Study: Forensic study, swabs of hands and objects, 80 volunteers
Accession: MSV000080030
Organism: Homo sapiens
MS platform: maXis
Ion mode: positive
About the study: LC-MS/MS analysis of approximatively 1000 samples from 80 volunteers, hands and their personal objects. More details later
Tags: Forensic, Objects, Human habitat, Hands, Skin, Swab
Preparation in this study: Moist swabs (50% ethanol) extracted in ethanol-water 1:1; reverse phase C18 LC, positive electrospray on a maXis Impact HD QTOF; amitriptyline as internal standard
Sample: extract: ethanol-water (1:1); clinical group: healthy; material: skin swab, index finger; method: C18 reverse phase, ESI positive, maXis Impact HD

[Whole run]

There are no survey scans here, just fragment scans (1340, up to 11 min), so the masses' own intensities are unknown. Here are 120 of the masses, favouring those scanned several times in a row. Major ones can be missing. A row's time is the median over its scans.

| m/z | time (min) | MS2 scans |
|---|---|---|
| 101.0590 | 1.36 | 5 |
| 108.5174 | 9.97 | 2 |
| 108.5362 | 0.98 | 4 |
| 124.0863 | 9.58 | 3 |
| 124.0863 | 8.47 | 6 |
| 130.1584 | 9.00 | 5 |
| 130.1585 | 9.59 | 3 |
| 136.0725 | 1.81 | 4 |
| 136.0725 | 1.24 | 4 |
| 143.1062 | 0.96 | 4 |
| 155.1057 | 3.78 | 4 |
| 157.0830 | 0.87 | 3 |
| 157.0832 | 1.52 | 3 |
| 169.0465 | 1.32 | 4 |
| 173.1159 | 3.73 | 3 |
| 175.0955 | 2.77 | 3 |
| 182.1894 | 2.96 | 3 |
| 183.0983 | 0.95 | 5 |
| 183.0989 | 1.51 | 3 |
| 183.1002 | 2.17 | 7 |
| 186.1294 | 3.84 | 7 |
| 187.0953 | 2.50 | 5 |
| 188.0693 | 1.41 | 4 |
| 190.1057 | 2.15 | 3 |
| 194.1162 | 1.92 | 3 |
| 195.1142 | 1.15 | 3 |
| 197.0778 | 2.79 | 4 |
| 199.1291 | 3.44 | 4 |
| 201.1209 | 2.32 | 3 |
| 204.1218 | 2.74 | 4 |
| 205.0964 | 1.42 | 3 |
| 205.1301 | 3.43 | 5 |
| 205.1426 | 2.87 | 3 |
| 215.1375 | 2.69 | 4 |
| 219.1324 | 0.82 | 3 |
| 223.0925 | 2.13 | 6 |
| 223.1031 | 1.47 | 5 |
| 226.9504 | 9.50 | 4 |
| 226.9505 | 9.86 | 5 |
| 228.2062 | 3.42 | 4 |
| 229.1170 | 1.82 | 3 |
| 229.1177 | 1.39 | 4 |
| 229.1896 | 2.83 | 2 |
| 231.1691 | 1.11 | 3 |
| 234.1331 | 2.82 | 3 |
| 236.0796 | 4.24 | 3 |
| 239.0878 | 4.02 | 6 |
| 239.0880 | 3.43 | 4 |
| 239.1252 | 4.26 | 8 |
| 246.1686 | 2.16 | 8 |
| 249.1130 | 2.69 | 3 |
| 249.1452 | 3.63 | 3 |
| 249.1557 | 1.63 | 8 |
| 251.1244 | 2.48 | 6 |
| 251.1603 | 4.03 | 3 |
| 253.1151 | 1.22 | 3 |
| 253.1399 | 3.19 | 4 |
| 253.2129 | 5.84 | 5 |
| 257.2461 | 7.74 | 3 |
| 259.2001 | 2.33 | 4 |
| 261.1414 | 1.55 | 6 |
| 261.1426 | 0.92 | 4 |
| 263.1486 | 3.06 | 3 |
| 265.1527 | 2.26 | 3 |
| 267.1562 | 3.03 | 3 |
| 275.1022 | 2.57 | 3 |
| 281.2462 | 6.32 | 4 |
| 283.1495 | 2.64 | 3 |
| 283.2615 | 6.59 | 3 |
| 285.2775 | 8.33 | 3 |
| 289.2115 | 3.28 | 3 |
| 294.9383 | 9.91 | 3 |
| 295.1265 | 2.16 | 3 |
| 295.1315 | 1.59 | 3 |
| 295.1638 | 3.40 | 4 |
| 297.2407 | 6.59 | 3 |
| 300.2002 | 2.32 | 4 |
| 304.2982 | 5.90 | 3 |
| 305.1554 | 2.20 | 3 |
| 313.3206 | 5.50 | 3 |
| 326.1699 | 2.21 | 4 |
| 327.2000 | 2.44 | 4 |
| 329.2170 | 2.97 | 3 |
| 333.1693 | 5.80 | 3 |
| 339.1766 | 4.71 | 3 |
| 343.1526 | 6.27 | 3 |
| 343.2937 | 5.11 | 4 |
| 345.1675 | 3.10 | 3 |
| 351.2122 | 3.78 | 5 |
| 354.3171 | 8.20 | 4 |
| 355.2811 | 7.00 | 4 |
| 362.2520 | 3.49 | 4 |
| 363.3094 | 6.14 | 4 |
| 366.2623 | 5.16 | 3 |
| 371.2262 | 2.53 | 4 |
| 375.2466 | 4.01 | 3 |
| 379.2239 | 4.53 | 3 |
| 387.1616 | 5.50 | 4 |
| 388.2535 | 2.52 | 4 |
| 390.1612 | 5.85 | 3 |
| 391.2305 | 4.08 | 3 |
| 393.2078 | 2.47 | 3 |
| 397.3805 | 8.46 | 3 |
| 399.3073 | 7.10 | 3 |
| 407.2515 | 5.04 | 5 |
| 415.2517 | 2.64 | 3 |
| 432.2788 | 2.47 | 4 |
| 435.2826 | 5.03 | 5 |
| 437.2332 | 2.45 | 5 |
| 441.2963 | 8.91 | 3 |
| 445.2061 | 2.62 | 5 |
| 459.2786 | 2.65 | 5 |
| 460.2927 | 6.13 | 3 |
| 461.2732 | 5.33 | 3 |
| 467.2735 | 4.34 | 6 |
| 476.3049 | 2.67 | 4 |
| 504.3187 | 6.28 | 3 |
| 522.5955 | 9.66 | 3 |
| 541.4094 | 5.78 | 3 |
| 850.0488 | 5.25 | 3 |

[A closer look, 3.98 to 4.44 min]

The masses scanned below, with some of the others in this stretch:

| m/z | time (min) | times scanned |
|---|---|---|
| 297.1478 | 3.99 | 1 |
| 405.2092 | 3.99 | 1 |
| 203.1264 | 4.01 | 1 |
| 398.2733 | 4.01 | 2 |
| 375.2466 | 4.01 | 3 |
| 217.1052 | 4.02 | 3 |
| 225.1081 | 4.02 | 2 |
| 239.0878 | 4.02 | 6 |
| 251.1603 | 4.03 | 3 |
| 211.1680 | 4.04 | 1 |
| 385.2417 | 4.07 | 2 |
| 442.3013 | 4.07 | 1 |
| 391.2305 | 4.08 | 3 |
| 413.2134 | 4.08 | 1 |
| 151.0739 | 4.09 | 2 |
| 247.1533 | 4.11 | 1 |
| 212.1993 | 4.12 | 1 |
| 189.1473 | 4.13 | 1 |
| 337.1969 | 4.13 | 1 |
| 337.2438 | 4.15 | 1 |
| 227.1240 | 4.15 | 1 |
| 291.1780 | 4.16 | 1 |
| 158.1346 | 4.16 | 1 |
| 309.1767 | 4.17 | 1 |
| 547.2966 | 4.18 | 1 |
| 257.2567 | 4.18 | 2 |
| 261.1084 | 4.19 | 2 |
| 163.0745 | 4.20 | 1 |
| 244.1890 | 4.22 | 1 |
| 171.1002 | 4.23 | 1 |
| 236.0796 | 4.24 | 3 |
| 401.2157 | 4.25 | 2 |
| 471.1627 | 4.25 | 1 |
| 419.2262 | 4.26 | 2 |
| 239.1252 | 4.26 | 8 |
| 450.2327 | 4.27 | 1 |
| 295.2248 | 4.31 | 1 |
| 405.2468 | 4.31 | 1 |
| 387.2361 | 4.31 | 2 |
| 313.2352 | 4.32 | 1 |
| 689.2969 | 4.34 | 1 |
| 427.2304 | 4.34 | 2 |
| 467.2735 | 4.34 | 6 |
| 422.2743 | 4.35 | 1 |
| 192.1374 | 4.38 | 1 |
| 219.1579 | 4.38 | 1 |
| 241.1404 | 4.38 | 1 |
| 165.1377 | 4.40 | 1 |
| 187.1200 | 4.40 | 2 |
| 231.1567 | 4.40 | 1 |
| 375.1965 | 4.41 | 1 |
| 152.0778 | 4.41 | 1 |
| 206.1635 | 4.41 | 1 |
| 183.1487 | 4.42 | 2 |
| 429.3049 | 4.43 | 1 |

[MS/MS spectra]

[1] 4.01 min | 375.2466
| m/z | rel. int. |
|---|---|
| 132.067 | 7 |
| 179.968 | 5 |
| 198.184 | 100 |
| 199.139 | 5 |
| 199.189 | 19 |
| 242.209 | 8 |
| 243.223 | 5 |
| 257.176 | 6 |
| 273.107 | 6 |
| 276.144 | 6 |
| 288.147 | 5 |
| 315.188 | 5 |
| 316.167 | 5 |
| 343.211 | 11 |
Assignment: Tentative composition C18H35N2O6+.
Chance of each structure for C18H34N2O6 [M+H]+:
  CCCCCCCCCC(=O)NCCN(CCOCC(=O)O)CC(=O)O (38%)
  CCCCCCCCCC(=O)NCC[N+](CC[O-])(CC(=O)O)CC(=O)O (7%)
  CCCCCCCCCC(=O)NCC[N+](CCO)(CC(=O)[O-])CC(=O)O (4%)
  other (51%)
Fragment ions:
  198.184 C12H24NO+ loss of C6H11NO5
  257.176 C14H25O4+ loss of C4H10N2O2
  276.144 C12H22NO6+ loss of C6H13N

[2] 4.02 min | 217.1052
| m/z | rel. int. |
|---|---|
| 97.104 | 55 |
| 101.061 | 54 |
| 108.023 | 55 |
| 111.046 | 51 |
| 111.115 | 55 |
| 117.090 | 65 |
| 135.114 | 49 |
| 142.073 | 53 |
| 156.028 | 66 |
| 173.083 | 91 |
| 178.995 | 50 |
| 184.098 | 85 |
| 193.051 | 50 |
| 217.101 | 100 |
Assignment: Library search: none. Formula: undetermined. Precursor loses C2H5NO2 to 142.073. Small ions: 111.115 C8H15+.

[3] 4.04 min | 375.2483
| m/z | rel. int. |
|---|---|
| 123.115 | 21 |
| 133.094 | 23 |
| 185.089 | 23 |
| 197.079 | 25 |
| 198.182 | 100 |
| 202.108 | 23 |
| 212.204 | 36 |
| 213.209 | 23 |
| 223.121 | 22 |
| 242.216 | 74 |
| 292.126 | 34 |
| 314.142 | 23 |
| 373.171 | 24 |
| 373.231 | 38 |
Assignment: Tentative composition C18H35N2O6+. Much of the strong signal is not assigned to this ion.

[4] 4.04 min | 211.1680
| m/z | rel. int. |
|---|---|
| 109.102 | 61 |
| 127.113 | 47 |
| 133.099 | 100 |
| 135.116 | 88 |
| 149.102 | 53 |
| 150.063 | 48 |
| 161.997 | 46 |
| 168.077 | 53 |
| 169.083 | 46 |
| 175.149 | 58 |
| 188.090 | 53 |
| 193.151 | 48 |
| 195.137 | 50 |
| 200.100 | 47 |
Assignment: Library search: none. Formula: undetermined.

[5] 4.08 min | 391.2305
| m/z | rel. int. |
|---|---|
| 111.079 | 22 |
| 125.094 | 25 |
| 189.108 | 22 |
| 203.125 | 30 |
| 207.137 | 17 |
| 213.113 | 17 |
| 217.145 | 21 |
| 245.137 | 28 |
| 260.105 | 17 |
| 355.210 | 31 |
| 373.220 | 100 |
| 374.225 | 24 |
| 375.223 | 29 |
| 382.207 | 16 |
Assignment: Tentative composition C20H33F2O5+. A better scan would help confirm this.

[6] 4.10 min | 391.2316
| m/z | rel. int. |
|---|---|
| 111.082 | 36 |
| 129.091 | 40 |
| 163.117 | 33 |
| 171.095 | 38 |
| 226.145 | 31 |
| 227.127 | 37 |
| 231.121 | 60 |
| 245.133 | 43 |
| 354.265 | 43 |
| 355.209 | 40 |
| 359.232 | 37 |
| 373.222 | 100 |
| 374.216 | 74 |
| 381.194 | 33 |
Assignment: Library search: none. Formula: undetermined. Precursor loses H2O to 373.222, 2 H2O to 355.209. Small ions: 129.091 C7H13O2+.

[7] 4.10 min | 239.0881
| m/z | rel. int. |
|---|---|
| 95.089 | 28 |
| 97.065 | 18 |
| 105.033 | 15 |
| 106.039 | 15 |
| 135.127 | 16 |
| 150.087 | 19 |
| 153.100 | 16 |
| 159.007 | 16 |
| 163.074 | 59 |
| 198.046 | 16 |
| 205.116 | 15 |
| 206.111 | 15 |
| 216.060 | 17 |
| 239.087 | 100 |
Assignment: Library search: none. Formula: undetermined.

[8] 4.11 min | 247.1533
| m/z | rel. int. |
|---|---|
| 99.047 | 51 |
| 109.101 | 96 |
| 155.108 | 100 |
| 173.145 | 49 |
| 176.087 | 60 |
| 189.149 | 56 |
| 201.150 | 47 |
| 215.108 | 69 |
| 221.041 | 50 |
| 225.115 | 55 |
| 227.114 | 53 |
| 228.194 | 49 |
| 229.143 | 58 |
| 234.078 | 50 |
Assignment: Tentative composition C12H23O5+. Much of the strong signal is not assigned to this ion.

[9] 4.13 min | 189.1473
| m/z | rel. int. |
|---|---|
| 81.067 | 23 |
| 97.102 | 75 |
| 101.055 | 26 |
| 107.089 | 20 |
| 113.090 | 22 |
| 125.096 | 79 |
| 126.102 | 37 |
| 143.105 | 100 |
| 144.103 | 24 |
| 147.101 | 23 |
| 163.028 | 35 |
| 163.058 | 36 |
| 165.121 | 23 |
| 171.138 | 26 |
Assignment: Ion C10H21O3+, likely [M+H]+ of C10H20O3; structure open.

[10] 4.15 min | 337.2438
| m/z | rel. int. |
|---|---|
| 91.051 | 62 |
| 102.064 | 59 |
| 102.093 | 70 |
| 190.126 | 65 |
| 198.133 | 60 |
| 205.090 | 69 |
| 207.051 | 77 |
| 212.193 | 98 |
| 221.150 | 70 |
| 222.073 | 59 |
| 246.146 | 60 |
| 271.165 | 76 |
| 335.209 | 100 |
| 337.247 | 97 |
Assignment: Tentative composition C17H34N2NaO3+. Another ion of the same compound would help confirm this. Much of the strong signal is not assigned to this ion.

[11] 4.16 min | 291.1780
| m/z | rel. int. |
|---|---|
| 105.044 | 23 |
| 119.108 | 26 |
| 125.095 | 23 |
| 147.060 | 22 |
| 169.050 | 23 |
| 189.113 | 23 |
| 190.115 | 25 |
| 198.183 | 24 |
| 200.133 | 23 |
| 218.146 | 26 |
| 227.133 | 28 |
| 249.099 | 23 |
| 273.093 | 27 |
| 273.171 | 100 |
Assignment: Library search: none. Ranked ion formulas (unconfirmed): C14H27O6+, score 0.32.

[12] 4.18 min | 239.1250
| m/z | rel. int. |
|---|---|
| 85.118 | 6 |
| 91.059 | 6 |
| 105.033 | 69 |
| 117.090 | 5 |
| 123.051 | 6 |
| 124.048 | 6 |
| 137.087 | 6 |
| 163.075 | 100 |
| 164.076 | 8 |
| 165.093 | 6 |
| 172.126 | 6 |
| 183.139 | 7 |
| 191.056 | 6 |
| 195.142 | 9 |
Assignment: Tentative composition C11H20NaO4+. Another ion of the same compound would help confirm this.

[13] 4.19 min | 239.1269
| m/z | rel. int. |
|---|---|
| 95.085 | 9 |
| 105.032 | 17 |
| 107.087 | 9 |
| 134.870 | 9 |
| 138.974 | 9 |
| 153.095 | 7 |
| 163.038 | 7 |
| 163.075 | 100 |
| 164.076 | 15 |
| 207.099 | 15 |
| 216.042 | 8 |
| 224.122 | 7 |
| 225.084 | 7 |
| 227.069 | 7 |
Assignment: Ion C13H19O4+, likely [M+H]+ of C13H18O4; structure open.
Fragment ions:
  95.085 C7H11+ loss of C6H8O4
  105.032 C7H5O+ loss of C6H14O3
  163.075 C10H11O2+ loss of C3H8O2

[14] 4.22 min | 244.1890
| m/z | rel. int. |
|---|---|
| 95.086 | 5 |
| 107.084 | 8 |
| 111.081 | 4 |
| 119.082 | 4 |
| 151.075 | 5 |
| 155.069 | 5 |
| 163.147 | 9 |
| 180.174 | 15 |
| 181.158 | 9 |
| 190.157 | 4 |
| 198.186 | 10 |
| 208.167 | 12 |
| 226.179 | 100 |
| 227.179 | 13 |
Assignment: Ion C13H26NO3+, likely [M+H]+ of C13H25NO3; structure open.
Fragment ions:
  95.086 C7H11+ loss of C6H15NO3
  163.147 C12H19+
  180.174 C12H22N+ loss of CH2O2 + H2O
  181.158 C12H21O+ loss of CH5NO2
  190.157 C13H20N+ loss of 3 H2O
  198.186 C12H24NO+ loss of CH2O2
  226.179 C13H24NO2+ loss of H2O

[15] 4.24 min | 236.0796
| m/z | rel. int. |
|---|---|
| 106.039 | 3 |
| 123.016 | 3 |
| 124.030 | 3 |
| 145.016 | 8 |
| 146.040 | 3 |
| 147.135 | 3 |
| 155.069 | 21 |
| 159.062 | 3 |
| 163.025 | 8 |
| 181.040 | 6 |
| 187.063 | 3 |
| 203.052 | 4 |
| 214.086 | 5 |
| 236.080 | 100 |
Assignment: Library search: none. Formula: undetermined. Precursor loses C3H9NO2 to 145.016.

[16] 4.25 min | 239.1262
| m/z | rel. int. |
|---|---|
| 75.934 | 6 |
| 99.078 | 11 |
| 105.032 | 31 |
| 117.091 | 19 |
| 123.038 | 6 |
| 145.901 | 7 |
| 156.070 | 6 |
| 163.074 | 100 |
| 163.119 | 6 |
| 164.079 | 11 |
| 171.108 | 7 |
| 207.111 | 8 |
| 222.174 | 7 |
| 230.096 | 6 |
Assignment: Ion C13H19O4+, likely [M+H]+ of C13H18O4; structure open. Much of the strong signal is not assigned to this ion.

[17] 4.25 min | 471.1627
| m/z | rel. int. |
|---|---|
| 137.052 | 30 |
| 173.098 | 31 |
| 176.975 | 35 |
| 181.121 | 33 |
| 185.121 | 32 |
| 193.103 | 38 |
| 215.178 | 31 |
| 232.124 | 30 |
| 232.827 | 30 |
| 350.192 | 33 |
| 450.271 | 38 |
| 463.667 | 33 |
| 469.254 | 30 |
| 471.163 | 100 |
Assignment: Tentative composition C20H32KO10+. Another ion of the same compound would help confirm this. Much of the strong signal is not assigned to this ion.

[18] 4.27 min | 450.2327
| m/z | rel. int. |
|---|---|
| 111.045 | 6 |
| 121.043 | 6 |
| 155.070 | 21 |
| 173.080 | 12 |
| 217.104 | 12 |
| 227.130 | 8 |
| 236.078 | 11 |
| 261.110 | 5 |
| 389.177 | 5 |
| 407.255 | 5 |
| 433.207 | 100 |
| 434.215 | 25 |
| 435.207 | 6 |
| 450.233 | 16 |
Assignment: Ion C20H36NO10+, likely [M+NH4]+ of C20H32O10; structure open.
Chance of each structure for C20H32O10 [M+NH4]+:
  1,4,7,14,17,20-hexaoxacyclohexacosane-8,13,21,26-tetrone, O=C1CCCCC(=O)OCCOCCOC(=O)CCCCC(=O)OCCOCCO1 (50%)
  other (50%)
Fragment ions:
  111.045 C6H7O2+
  155.070 C8H11O3+
  173.080 C8H13O4+
  433.207 C20H33O10+ loss of NH3
  434.215 C20H34O10+•
  450.233 C20H36NO10+ precursor

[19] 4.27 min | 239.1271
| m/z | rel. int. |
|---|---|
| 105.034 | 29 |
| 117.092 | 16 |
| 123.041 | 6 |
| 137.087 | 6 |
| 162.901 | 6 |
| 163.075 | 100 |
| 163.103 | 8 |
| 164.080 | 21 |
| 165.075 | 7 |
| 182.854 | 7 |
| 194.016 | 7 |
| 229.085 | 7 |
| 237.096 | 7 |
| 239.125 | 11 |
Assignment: Ion C13H19O4+, likely [M+H]+ of C13H18O4; structure open.
Chance of each structure for C13H18O4 [M+H]+:
  1-(2-hydroxypropoxy)propan-2-yl benzoate, CC(O)COCC(C)OC(=O)c1ccccc1 (38%)
  1-(1-hydroxypropan-2-yloxy)propan-2-yl benzoate, CC(CO)OCC(C)OC(=O)c1ccccc1 (8%)
  other (54%)
Fragment ions:
  105.034 C7H5O+ loss of C6H14O3
  117.092 C6H13O2+ loss of C7H6O2
  163.075 C10H11O2+ loss of C3H8O2
  239.125 C13H19O4+ precursor

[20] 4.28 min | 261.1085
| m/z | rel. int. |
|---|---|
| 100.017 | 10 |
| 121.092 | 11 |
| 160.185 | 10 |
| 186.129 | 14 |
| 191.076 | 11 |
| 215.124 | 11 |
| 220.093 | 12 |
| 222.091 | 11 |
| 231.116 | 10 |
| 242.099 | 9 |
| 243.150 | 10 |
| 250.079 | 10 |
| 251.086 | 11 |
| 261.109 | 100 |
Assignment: Appears at about the same time as scan 13, and together they fit one molecule, C13H18O4, as [M+H]+ there and [M+Na]+ here. The ion is then C13H18NaO4+.

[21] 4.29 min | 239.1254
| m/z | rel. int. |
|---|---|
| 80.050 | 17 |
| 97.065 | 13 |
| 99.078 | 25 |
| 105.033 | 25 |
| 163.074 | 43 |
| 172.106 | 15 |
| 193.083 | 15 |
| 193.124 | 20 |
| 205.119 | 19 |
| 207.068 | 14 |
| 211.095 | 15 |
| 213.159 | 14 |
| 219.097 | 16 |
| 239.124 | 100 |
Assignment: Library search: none. Formula: undetermined. Precursor loses C2H4 to 211.095, C2H6O to 193.083. Small ions: 80.050 C5H6N+.

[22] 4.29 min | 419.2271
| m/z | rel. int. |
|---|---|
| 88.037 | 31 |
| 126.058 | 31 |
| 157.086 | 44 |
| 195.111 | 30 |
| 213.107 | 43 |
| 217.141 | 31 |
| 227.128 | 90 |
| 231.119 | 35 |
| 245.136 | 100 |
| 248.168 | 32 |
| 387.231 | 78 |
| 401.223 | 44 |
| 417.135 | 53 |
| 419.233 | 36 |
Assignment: Tentative composition C20H35O9+. A better scan would help confirm this. Much of the strong signal is not assigned to this ion.

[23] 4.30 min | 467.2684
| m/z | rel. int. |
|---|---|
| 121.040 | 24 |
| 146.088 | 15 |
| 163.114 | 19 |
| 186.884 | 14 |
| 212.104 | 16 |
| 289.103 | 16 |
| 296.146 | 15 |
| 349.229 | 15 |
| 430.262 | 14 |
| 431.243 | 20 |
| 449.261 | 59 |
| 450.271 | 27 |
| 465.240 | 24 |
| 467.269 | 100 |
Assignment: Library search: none. Formula: undetermined.

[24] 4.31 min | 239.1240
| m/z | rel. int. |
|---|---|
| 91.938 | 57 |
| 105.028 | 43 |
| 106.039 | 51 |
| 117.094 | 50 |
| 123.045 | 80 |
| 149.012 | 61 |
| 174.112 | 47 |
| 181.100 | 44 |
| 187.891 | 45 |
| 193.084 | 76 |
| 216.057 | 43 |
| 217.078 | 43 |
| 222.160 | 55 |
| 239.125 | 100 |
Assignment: Tentative composition C11H20NaO4+. Another ion of the same compound would help confirm this.

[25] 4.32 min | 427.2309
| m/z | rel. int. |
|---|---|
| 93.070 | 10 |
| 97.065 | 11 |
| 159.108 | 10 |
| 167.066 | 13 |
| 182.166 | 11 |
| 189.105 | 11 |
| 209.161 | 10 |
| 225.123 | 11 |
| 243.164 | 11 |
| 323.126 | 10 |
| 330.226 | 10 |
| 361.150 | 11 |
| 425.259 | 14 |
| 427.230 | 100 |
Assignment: Tentative composition C20H36NaO8+. Another ion of the same compound would help confirm this.

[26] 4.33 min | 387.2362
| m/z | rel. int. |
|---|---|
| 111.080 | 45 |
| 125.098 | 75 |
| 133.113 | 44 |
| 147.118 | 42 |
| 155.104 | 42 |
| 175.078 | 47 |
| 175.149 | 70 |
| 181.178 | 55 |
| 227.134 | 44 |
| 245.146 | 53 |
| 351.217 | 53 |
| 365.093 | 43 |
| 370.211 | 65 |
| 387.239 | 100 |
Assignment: Tentative composition C20H35O7+. Another ion of the same compound would help confirm this. Much of the strong signal is not assigned to this ion.

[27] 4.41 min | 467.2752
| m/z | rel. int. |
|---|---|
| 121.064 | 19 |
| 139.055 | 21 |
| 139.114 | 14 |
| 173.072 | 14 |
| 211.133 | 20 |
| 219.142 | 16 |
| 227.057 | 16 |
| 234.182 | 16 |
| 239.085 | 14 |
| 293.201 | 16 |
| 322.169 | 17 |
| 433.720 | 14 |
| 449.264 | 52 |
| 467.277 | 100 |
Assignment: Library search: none. Formula: undetermined. Precursor loses H2O to 449.264.

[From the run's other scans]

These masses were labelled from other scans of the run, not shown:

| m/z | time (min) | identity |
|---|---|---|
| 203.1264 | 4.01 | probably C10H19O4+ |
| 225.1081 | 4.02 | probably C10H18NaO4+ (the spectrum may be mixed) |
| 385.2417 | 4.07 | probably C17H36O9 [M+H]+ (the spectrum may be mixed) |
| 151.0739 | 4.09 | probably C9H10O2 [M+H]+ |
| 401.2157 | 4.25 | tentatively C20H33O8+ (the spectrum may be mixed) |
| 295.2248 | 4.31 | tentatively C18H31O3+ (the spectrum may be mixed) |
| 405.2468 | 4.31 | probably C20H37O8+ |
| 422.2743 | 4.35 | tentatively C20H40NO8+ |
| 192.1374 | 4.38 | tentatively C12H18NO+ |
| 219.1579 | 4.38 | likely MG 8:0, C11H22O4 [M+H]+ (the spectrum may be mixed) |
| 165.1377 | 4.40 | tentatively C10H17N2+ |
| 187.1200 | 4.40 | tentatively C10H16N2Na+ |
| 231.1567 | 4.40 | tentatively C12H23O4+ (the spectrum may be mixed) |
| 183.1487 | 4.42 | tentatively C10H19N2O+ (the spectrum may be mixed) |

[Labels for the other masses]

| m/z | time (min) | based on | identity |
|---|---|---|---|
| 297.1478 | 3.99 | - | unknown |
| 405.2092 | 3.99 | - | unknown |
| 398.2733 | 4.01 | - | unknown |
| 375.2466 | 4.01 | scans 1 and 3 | tentatively C18H35N2O6+ |
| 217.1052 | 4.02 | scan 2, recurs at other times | unknown (perhaps background, or a peak's tail) |
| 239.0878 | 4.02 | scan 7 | unknown |
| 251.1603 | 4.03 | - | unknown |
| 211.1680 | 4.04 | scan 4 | unknown |
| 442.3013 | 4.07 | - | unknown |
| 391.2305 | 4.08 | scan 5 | tentatively C20H33F2O5+ |
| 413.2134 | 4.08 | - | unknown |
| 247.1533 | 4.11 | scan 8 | tentatively C12H23O5+ (the spectrum may be mixed) |
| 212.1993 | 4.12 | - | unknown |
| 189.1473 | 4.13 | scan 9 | probably C10H20O3 [M+H]+ |
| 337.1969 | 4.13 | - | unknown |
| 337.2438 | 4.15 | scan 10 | tentatively C17H34N2NaO3+ (the spectrum may be mixed) |
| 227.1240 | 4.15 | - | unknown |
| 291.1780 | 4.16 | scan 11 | unknown |
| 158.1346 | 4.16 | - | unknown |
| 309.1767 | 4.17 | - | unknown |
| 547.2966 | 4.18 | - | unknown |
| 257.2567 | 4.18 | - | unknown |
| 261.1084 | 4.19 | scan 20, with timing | probably [M+Na]+ of the molecule that gives 239.1252 (C13H18O4) |
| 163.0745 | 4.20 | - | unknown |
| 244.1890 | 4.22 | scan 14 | probably C13H25NO3 [M+H]+ |
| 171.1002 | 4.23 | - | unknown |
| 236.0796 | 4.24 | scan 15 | unknown |
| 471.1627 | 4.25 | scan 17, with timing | probably [M+K]+ of the molecule that gives 450.2327 (C20H32O10) |
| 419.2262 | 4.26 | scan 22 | tentatively C20H35O9+ (the spectrum may be mixed) |
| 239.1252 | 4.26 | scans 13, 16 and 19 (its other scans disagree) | probably C13H18O4 [M+H]+ |
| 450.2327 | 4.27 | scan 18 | probably C20H32O10 [M+NH4]+ |
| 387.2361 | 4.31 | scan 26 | tentatively C20H35O7+ (the spectrum may be mixed) |
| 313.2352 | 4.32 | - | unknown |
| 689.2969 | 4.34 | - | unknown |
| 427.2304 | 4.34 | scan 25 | tentatively C20H36NaO8+ |
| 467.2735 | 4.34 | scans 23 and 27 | unknown |
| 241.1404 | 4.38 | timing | probably [M+Na]+ of the molecule that gives 219.1579 (likely MG 8:0) |
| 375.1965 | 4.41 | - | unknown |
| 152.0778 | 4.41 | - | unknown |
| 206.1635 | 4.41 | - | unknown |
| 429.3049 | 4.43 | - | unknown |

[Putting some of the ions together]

- At 4.26 min, 2 masses probably come from one molecule, C13H18O4: 239.1252 [M+H]+ and 261.1084 [M+Na]+.
- At 4.27 min, 2 masses probably come from one molecule, C20H32O10: 450.2327 [M+NH4]+ and 471.1627 [M+K]+.
- At 4.38 min, 2 masses probably come from one molecule, likely MG 8:0 (C11H22O4): 219.1579 [M+H]+ and 241.1404 [M+Na]+.